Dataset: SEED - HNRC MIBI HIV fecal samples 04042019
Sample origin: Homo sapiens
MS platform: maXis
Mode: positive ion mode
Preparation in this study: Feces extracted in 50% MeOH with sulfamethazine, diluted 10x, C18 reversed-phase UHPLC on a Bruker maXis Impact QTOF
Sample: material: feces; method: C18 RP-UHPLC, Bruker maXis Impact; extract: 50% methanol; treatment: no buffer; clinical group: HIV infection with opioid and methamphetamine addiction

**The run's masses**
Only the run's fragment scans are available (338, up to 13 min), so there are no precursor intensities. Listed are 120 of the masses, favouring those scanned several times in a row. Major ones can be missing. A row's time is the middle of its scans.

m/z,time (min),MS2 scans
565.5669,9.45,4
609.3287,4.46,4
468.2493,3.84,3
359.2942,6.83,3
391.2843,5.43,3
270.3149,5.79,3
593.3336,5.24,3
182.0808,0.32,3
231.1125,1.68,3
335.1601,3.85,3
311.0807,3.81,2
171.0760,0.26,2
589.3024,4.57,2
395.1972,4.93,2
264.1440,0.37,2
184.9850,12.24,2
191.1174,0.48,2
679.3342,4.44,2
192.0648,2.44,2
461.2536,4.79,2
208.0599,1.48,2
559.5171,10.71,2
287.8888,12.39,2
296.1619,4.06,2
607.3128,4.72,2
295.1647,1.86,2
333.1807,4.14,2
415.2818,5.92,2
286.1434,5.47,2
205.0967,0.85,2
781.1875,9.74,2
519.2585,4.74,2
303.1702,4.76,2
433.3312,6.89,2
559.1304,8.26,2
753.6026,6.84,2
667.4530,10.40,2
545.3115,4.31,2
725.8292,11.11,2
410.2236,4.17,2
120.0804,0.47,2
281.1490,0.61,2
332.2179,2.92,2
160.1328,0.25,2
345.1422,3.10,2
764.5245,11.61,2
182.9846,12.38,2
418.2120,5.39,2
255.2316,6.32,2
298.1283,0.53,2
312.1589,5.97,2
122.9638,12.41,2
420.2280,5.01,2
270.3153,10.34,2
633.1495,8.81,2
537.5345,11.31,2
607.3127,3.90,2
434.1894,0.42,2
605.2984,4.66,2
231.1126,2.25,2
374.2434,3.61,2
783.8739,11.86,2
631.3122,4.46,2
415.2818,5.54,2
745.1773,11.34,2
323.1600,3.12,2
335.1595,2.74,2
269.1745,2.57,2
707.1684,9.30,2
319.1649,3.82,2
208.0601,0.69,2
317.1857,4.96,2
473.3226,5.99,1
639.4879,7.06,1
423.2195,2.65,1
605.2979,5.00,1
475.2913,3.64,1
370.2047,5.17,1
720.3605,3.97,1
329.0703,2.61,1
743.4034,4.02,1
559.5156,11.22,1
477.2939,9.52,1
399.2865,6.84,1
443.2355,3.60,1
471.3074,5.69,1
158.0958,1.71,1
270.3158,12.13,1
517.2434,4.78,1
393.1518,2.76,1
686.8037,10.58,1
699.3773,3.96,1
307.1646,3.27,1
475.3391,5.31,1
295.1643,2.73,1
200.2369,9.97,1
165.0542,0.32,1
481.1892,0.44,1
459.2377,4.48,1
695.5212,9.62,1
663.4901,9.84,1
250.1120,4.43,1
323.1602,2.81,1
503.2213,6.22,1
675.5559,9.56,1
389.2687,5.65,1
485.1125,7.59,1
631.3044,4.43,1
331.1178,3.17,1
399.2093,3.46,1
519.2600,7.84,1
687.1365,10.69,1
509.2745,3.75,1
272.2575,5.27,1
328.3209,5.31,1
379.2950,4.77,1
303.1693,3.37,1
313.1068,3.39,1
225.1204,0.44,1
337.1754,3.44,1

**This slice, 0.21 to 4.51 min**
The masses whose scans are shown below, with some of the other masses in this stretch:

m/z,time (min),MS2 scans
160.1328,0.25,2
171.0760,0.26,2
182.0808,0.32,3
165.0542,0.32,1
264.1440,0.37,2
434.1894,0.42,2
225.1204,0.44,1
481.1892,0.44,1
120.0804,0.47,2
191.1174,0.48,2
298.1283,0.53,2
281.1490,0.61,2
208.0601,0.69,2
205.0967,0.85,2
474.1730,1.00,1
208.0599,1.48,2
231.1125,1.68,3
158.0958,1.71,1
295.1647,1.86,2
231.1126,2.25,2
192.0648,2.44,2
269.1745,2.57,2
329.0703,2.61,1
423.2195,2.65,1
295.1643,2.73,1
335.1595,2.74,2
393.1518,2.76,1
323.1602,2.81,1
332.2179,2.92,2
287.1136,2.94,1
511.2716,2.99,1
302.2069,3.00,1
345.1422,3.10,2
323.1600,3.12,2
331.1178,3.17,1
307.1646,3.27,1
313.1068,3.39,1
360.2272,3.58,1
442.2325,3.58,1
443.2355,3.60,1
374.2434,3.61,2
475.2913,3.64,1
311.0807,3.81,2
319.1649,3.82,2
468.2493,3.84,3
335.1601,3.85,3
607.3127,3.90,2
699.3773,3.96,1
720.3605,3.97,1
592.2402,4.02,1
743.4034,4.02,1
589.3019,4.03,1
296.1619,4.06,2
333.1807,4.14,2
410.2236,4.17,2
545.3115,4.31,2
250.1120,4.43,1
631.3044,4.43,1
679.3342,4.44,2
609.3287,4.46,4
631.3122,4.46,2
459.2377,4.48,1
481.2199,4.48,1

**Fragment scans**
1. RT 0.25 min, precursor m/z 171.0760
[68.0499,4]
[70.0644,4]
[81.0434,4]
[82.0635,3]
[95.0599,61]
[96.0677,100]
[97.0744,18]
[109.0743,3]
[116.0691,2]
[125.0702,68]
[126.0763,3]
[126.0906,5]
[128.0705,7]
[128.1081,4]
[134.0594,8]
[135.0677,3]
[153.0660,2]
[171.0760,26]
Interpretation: [M+H]+ of C7H10N2O3; best candidate, uncertain: 1-methyl-5-imidazolelactic acid, Cn1cncc1CC(O)C(=O)O. Likely class: Azoles.
Peak assignments: 70.0644 C4H8N+ loss of C3H3NO3 | 95.0599 C5H7N2+ loss of C2H4O3 | 125.0702 C6H9N2O+ loss of CH2O2 | 128.0705 C6H10NO2+ loss of HNCO | 171.0760 C7H11N2O3+ precursor
Chance of each structure for C7H10N2O3 [M+H]+: 1-methyl-5-imidazolelactic acid, Cn1cncc1CC(O)C(=O)O, p=0.62 | 2-hydroxy-3-(1-methylimidazol-4-yl)propanoic acid, Cn1cnc(CC(O)C(=O)O)c1, p=0.07 | not listed, p=0.31

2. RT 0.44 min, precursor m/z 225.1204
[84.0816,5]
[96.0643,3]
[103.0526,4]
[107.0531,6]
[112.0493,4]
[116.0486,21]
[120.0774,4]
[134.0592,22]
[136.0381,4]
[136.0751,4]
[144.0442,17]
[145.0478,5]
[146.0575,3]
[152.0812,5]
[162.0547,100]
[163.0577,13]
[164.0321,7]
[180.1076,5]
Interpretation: Ion formula C9H18N2NaO3+; adduct and structure open. Another ion of the same compound would help confirm this. Much of the strong signal is not assigned to this ion.

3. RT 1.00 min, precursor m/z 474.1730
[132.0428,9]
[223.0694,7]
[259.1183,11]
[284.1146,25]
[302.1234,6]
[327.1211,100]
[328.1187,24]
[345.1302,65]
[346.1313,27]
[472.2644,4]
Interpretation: [M+H]+ of C20H23N7O7, probably Folinic acid, Nc1nc(=O)c2c([nH]1)NCC(CNc1ccc(C(=O)NC(CCC(=O)O)C(=O)O)cc1)N2C=O. Likely class: Carboxylic acids and derivatives.
Peak assignments: 345.1302 C15H17N6O4+ loss of C5H7NO3
Chance of each structure for C20H23N7O7 [M+H]+: Folinic acid, Nc1nc(=O)c2c([nH]1)NCC(CNc1ccc(C(=O)NC(CCC(=O)O)C(=O)O)cc1)N2C=O, p=0.74 | CN1C(=O)c2nc(N)nc(=O)n2CC1CNc1ccc(C(=O)NC(CCC(=O)O)C(=O)O)cc1, p=0.05 | 10-Formyltetrahydrofolate, Nc1nc2c(c(=O)[nH]1)NC(CN(C=O)c1ccc(C(=O)NC(CCC(=O)O)C(=O)O)cc1)CN2, p=0.03 | not listed, p=0.18

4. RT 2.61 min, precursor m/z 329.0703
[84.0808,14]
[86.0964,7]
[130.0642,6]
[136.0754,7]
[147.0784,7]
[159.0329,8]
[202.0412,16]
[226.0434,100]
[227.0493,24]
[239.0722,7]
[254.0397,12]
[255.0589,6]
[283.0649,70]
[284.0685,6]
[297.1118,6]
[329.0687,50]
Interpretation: [M+H]+ of C15H12N4O3S; best candidate, uncertain: Cabbage identification factor 2, O=C(O)CNC(=O)C1CSc2ncc3c4ccccc4nc-3n21. Likely class: Carboxylic acids and derivatives.
Peak assignments: 130.0642 C9H8N+ loss of C6H5N3O3S | 159.0329 C4H7N4OS+ loss of C11H6O2 | 226.0434 C12H8N3S+ loss of C3H5NO3 | 255.0589 C14H11N2OS+ loss of CH2N2O2 | 283.0649 C14H11N4OS+ loss of CH2O2 | 329.0687 C15H13N4O3S+ precursor
Chance of each structure for C15H12N4O3S [M+H]+: Cabbage identification factor 2, O=C(O)CNC(=O)C1CSc2ncc3c4ccccc4nc-3n21, p=0.63 | not listed, p=0.37

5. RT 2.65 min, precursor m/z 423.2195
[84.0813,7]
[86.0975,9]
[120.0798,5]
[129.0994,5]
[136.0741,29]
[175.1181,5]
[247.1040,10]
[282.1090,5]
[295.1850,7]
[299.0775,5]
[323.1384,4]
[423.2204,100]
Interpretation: By mass alone: 120.0798 C8H10N+, 84.0813 C5H10N+. Possible markers: 120.0798 (phenylalanine immonium), 84.0813 (lysine or pipecolate immonium).

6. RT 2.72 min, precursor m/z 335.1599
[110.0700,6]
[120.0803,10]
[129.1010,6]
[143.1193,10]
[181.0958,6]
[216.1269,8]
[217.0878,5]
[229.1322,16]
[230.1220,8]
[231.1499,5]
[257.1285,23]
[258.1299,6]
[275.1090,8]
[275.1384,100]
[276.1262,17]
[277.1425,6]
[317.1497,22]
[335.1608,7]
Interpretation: Tentative composition C17H23N2O5+.
Peak assignments: 120.0803 C8H10N+ | 129.1010 C6H13N2O+ | 181.0958 C9H13N2O2+ loss of C8H10O3 | 229.1322 C14H17N2O+ loss of C3H6O4 | 257.1285 C15H17N2O2+ loss of C2H6O3 | 275.1384 C15H19N2O3+ loss of C2H4O2 | 317.1497 C17H21N2O4+ loss of H2O | 335.1608 C17H23N2O5+ precursor

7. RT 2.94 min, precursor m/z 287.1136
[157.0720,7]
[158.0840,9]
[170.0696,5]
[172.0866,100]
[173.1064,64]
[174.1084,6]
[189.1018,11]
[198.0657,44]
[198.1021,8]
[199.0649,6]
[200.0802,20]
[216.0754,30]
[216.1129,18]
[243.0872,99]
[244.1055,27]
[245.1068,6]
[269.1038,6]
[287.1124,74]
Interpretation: [M+H]+ of C14H14N4O3, probably 10-(2-hydroxyethyl)-7,8-dimethylbenzo[g]pteridine-2,4-dione, Cc1cc2nc3c(=O)[nH]c(=O)nc-3n(CCO)c2cc1C. Likely class: Pteridines and derivatives.
Peak assignments: 157.0720 C5H9N4O2+ loss of C9H6O | 172.0866 C10H10N3+ loss of C4H5NO3 | 173.1064 C11H13N2+ loss of C3H2N2O3 | 189.1018 C11H13N2O+ loss of C3H2N2O2 | 198.0657 C11H8N3O+ loss of C3H7NO2 | 198.1021 C12H12N3+ loss of C2H3NO3 | 200.0802 C11H10N3O+ loss of C3H5NO2 | 216.0754 C11H10N3O2+ loss of C3H5NO | 216.1129 C12H14N3O+ loss of C2HNO2 | 243.0872 C12H11N4O2+ loss of C2H4O | 269.1038 C14H13N4O2+ loss of H2O | 287.1124 C14H15N4O3+ precursor
Chance of each structure for C14H14N4O3 [M+H]+: 10-(2-hydroxyethyl)-7,8-dimethylbenzo[g]pteridine-2,4-dione, Cc1cc2nc3c(=O)[nH]c(=O)nc-3n(CCO)c2cc1C, p=0.77 | not listed, p=0.23

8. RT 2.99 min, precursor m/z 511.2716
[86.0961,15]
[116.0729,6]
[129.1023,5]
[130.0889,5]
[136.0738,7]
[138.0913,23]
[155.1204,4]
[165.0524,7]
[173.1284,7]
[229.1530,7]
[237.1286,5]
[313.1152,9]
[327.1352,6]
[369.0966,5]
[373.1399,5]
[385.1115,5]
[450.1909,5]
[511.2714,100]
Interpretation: By mass alone: 138.0913 C8H12NO+, 129.1023 C6H13N2O+, 86.0961 C5H12N+. Possible markers: 86.0961 (leucine or isoleucine immonium).

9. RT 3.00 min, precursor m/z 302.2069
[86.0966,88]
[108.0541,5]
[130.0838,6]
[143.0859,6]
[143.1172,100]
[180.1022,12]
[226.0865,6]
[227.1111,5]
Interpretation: Likely formula C14H27N3O4 ([M+H]+, ion C14H28N3O4+).
Peak assignments: 86.0966 C5H12N+ | 143.0859 C11H11+ | 143.1172 C7H15N2O+ loss of C7H13NO3
Chance of each structure for C14H27N3O4 [M+H]+: Gly-Ile-Ile, CCC(C)C(NC(=O)C(NC(=O)CN)C(C)CC)C(=O)O, p=0.17 | Gly-Leu-Ile, CCC(C)C(NC(=O)C(CC(C)C)NC(=O)CN)C(=O)O, p=0.05 | Gly-Ile-Leu, CCC(C)C(NC(=O)CN)C(=O)NC(CC(C)C)C(=O)O, p=0.04 | not listed, p=0.74

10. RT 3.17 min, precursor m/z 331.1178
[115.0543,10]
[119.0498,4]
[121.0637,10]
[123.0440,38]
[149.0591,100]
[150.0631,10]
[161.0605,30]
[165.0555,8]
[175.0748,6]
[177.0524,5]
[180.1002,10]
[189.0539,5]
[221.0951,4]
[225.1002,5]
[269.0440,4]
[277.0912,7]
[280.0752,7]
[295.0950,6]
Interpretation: Likely formula C18H18O6 ([M+H]+, ion C18H19O6+). This scan alone may not settle the call.
Peak assignments: 115.0543 C9H7+ | 121.0637 C8H9O+ | 123.0440 C7H7O2+ | 149.0591 C9H9O2+ loss of C9H10O4 | 175.0748 C11H11O2+ loss of C7H8O4 | 189.0539 C11H9O3+ loss of C7H10O3 | 221.0951 C16H13O+ loss of C2H6O5 | 269.0440 C15H9O5+ | 295.0950 C18H15O4+ loss of 2 H2O
Chance of each structure for C18H18O6 [M+H]+: 3,4-bis[(3,4-dihydroxyphenyl)methyl]oxolan-2-one, O=C1OCC(Cc2ccc(O)c(O)c2)C1Cc1ccc(O)c(O)c1, p=0.11 | O=C1OCC(Cc2cc(O)cc(O)c2)C1Cc1cc(O)cc(O)c1 (in silico), p=0.05 | not listed, p=0.84

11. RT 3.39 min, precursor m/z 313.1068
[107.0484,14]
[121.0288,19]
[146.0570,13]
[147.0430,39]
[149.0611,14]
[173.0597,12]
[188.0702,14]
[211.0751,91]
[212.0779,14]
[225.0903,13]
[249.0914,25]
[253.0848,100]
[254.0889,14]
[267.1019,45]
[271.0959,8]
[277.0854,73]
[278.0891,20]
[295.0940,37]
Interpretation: Ion formula C18H17O5+; adduct and structure open.
Peak assignments: 107.0484 C7H7O+ | 121.0288 C7H5O2+ loss of C11H12O3 | 147.0430 C9H7O2+ loss of C9H10O3 | 173.0597 C11H9O2+ loss of C7H8O3 | 211.0751 C14H11O2+ loss of C4H6O3 | 225.0903 C15H13O2+ loss of C3H4O3 | 249.0914 C17H13O2+ loss of CH2O2 + H2O | 253.0848 C16H13O3+ loss of C2H4O2 | 267.1019 C17H15O3+ loss of CH2O2 | 271.0959 C16H15O4+ loss of C2H2O | 277.0854 C18H13O3+ loss of 2 H2O

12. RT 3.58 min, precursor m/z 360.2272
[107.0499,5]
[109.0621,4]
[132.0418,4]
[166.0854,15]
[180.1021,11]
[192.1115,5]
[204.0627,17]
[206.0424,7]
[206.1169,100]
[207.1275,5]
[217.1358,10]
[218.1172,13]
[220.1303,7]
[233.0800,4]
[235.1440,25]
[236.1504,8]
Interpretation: Formula candidates: C20H30N3O3+, score 0.40.

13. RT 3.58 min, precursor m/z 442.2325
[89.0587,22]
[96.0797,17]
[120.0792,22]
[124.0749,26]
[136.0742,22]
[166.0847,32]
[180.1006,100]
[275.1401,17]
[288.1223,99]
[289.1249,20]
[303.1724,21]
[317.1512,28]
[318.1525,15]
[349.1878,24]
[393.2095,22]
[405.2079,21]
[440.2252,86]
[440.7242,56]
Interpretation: Tentative composition C24H32N3O5+.

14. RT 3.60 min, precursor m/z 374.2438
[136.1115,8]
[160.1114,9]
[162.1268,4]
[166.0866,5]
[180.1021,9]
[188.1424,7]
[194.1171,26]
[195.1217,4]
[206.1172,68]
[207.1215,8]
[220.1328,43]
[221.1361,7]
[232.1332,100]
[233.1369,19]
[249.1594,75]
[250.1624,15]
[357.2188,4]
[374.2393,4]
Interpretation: Likely formula C21H31N3O3 ([M+H]+, ion C21H32N3O3+).
Peak assignments: 136.1115 C9H14N+ | 160.1114 C11H14N+ | 162.1268 C11H16N+ | 166.0866 C9H12NO2+ | 180.1021 C10H14NO2+ loss of C11H18N2O | 188.1424 C13H18N+ loss of C8H14N2O3 | 194.1171 C11H16NO2+ loss of C10H16N2O | 206.1172 C12H16NO2+ loss of C9H16N2O | 220.1328 C13H18NO2+ loss of C8H14N2O | 232.1332 C14H18NO2+ loss of C7H14N2O | 249.1594 C14H21N2O2+ loss of C7H11NO | 374.2393 C21H32N3O3+ precursor

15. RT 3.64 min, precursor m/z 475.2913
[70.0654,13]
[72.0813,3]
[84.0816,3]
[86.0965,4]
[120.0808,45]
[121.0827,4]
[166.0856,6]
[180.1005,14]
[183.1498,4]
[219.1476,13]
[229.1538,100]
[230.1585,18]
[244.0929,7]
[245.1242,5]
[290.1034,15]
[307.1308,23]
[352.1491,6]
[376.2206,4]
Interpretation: Likely formula C25H38N4O5 ([M+H]+, ion C25H39N4O5+).
Peak assignments: 70.0654 C4H8N+ | 120.0808 C8H10N+ | 166.0856 C9H12NO2+ | 180.1005 C10H14NO2+ | 219.1476 C13H19N2O+ | 229.1538 C11H21N2O3+ | 244.0929 C9H14N3O5+ | 245.1242 C9H17N4O4+ | 376.2206 C20H30N3O4+ loss of C5H9NO
Chance of each structure for C25H38N4O5 [M+H]+: CCC(C)C(NC(=O)C1CCCN1C(=O)C(Cc1ccccc1)NC(=O)C(N)C(C)C)C(=O)O (in silico), p=0.12 | CC(C)CC(NC(=O)C1CCCN1C(=O)C(Cc1ccccc1)NC(=O)C(N)C(C)C)C(=O)O (in silico), p=0.05 | not listed, p=0.83

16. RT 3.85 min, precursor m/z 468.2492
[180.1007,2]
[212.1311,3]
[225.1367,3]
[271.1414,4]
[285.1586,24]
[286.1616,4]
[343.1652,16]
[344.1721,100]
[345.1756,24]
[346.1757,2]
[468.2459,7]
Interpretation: Ion formula C26H34N3O5+; adduct and structure open. Possibly formed in the source.
Peak assignments: 285.1586 C17H21N2O2+ loss of C9H13NO3 | 343.1652 C19H23N2O4+ loss of C7H11NO | 344.1721 C19H24N2O4+• | 468.2459 C26H34N3O5+ precursor

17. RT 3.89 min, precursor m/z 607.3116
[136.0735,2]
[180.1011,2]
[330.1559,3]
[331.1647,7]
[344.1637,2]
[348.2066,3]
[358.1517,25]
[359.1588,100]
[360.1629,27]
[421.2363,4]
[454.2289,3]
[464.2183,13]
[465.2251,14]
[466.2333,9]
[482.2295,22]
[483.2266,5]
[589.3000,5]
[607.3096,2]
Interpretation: Likely formula C33H42N4O7 ([M+H]+, ion C33H43N4O7+). Likely class: Tetrapyrroles and derivatives.
Peak assignments: 331.1647 C18H23N2O4+ | 358.1517 C19H22N2O5+• | 359.1588 C19H23N2O5+ | 421.2363 C27H33O4+ loss of C6H10N4O3 | 465.2251 C28H33O6+ loss of C5H10N4O | 466.2333 C26H32N3O5+ loss of C7H11NO2 | 483.2266 C30H31N2O4+ | 589.3000 C33H41N4O6+ loss of H2O | 607.3096 C33H43N4O7+ precursor

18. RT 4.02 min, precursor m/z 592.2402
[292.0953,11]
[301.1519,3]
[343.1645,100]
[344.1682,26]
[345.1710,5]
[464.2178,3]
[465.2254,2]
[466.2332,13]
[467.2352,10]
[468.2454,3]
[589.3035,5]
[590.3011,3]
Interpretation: Ion formula C33H35N3NaO6+; adduct and structure open. Another ion of the same compound would help confirm this.
Peak assignments: 292.0953 C18H14NO3+

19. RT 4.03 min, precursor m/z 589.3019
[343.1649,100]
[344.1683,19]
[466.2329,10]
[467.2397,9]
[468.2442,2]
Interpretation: [M+H]+ of C33H40N4O6; best candidate, uncertain: C=CC1=C(C)C(CC2=NC(=Cc3[nH]c(CC4NC(=O)C(C)=C4CC)c(C)c3CCC(=O)O)C(CCC(=O)O)=C2C)NC1=O. Likely class: Tetrapyrroles and derivatives.
Peak assignments: 343.1649 C19H23N2O4+ | 466.2329 C26H32N3O5+ loss of C7H9NO
Chance of each structure for C33H40N4O6 [M+H]+: C=CC1=C(C)C(CC2=NC(=Cc3[nH]c(CC4NC(=O)C(C)=C4CC)c(C)c3CCC(=O)O)C(CCC(=O)O)=C2C)NC1=O, p=0.55 | not listed, p=0.45

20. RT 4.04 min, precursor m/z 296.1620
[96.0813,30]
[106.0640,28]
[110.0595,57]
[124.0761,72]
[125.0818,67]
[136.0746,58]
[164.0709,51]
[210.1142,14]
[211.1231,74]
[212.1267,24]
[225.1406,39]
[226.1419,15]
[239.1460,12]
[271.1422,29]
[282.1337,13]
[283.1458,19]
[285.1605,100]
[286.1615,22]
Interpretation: By mass alone: 125.0818 C5H9N4+, 124.0761 C7H10NO+, 106.0640 C7H8N+, 96.0813 C6H10N+.

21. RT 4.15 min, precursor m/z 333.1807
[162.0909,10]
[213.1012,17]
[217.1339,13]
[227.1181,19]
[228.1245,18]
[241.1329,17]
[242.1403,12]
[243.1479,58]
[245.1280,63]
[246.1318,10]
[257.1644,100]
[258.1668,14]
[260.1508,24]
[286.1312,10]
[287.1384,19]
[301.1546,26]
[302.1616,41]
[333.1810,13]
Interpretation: Likely formula C18H24N2O4 ([M+H]+, ion C18H25N2O4+).
Peak assignments: 162.0909 C10H12NO+ loss of C8H13NO3 | 213.1012 C13H13N2O+ loss of C5H12O3 | 217.1339 C13H17N2O+ loss of C5H8O3 | 227.1181 C14H15N2O+ loss of C4H10O3 | 228.1245 C14H16N2O+• | 241.1329 C15H17N2O+ loss of C3H8O3 | 242.1403 C15H18N2O+• | 243.1479 C15H19N2O+ loss of C3H6O3 | 245.1280 C14H17N2O2+ loss of C4H8O2 | 257.1644 C16H21N2O+ loss of C2H4O3 | 260.1508 C15H20N2O2+• | 287.1384 C16H19N2O3+ loss of C2H6O | 301.1546 C17H21N2O3+ loss of CH4O | 302.1616 C17H22N2O3+• | 333.1810 C18H25N2O4+ precursor

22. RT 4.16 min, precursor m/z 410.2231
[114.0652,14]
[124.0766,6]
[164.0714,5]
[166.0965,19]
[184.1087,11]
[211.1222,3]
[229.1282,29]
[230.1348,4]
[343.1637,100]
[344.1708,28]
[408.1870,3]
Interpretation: By mass alone: 166.0965 C8H12N3O+, 114.0652 C4H8N3O+.

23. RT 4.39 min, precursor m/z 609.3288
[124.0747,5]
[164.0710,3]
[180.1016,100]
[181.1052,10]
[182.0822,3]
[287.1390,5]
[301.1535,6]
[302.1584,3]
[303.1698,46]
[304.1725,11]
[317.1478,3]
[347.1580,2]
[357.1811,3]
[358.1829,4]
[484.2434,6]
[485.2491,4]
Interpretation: Likely formula C33H44N4O7 ([M+H]+, ion C33H45N4O7+). Likely class: Tetrapyrroles and derivatives.
Peak assignments: 124.0747 C7H10NO+ | 180.1016 C10H14NO2+ | 287.1390 C16H19N2O3+ | 301.1535 C17H21N2O3+ | 303.1698 C17H23N2O3+ | 484.2434 C26H34N3O6+ loss of C7H11NO

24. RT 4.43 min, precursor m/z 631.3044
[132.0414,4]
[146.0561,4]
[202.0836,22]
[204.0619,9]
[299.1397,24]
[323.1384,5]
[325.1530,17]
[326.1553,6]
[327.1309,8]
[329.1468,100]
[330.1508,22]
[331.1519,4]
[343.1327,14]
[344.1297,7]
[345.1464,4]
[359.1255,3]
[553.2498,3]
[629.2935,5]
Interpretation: Formula candidates: C33H47N2O8S+, score 0.09.

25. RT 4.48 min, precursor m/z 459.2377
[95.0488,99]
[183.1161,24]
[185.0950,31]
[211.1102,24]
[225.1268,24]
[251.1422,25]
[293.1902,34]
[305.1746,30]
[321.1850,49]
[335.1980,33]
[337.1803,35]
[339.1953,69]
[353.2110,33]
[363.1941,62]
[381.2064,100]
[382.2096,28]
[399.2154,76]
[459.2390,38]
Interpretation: Ion formula C26H35O7+; adduct and structure open.
Peak assignments: 95.0488 C6H7O+ | 183.1161 C14H15+ | 185.0950 C13H13O+ | 211.1102 C15H15O+ | 225.1268 C16H17O+ | 251.1422 C18H19O+ | 293.1902 C21H25O+ loss of C5H10O6 | 305.1746 C18H25O4+ loss of C8H10O3 | 321.1850 C22H25O2+ loss of C4H10O5 | 335.1980 C23H27O2+ loss of C3H8O5 | 337.1803 C22H25O3+ loss of C4H10O4 | 339.1953 C22H27O3+ loss of C4H8O4 | 353.2110 C23H29O3+ loss of C3H6O4 | 363.1941 C24H27O3+ | 381.2064 C24H29O4+ loss of C2H6O3 | 399.2154 C24H31O5+ loss of C2H4O2 | 459.2390 C26H35O7+ precursor

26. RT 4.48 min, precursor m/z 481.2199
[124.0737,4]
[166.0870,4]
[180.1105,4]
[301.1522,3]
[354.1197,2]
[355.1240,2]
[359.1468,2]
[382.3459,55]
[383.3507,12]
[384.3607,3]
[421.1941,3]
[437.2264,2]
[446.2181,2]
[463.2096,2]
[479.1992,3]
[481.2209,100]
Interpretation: Ion formula C26H34NaO7+; adduct and structure open. Another ion of the same compound would help confirm this.

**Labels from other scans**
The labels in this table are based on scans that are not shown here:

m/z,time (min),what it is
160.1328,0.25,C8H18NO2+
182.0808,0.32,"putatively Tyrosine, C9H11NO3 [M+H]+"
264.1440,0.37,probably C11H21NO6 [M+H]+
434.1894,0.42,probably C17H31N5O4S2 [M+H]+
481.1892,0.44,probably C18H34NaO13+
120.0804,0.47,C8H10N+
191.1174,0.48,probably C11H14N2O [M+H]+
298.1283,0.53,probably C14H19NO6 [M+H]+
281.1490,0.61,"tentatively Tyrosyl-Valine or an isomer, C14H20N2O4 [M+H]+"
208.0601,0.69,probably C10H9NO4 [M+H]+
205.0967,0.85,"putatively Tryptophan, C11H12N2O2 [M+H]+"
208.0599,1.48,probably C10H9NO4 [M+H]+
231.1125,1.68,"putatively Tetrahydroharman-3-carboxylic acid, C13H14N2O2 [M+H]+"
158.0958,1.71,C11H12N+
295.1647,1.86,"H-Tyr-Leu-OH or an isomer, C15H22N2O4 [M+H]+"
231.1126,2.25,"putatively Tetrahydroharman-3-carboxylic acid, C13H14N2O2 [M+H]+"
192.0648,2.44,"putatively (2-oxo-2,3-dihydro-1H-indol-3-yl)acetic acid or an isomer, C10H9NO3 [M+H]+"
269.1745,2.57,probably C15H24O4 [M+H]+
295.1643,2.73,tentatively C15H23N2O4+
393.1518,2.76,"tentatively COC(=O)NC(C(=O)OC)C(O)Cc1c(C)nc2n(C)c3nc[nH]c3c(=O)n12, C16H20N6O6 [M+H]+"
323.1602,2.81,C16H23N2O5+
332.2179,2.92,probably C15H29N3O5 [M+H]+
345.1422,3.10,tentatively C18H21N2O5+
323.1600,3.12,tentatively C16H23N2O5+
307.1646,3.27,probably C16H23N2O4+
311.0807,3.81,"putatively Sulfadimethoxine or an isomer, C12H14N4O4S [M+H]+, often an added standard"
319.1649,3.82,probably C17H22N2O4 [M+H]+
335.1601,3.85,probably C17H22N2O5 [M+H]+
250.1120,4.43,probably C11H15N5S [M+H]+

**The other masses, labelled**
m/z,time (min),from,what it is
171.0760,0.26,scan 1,"tentatively 1-methyl-5-imidazolelactic acid, C7H10N2O3 [M+H]+"
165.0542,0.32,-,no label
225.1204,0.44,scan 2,probably C9H18N2NaO3+ (the spectrum may be mixed)
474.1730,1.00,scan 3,"likely Folinic acid, C20H23N7O7 [M+H]+"
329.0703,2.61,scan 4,"tentatively Cabbage identification factor 2, C15H12N4O3S [M+H]+"
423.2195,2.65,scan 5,no label
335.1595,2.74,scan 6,tentatively C17H23N2O5+
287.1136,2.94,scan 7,"likely 10-(2-hydroxyethyl)-7,8-dimethylbenzo[g]pteridine-2,4-dione, C14H14N4O3 [M+H]+"
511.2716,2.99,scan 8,no label
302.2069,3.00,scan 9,probably C14H27N3O4 [M+H]+
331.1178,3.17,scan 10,probably C18H18O6 [M+H]+
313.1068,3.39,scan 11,C18H17O5+
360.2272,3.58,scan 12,no label
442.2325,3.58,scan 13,tentatively C24H32N3O5+
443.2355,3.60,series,"likely an ethoxylated polymer, in a series with steps of C2H4O"
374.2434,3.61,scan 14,probably C21H31N3O3 [M+H]+
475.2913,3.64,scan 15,probably C25H38N4O5 [M+H]+
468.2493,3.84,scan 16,probably C26H34N3O5+
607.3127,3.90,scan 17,probably C33H42N4O7 [M+H]+
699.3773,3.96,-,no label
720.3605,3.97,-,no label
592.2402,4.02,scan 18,probably C33H35N3NaO6+
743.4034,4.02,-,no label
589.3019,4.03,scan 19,"tentatively C=CC1=C(C)C(CC2=NC(=Cc3[nH]c(CC4NC(=O)C(C)=C4CC)c(C)c3CCC(=O)O)C(CCC(=O)O)=C2C)NC1=O, C33H40N4O6 [M+H]+"
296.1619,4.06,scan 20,no label
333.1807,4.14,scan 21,probably C18H24N2O4 [M+H]+
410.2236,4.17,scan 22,no label
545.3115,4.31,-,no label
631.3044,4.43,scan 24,no label
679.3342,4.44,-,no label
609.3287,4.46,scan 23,probably C33H44N4O7 [M+H]+
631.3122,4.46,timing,probably [M+Na]+ of the molecule that gives 609.3287 (C33H44N4O7)
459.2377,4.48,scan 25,C26H35O7+
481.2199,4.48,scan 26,probably C26H34NaO7+

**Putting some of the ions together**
- At 4.46 min, 2 masses probably come from one molecule, C33H44N4O7: 609.3287 [M+H]+ and 631.3122 [M+Na]+.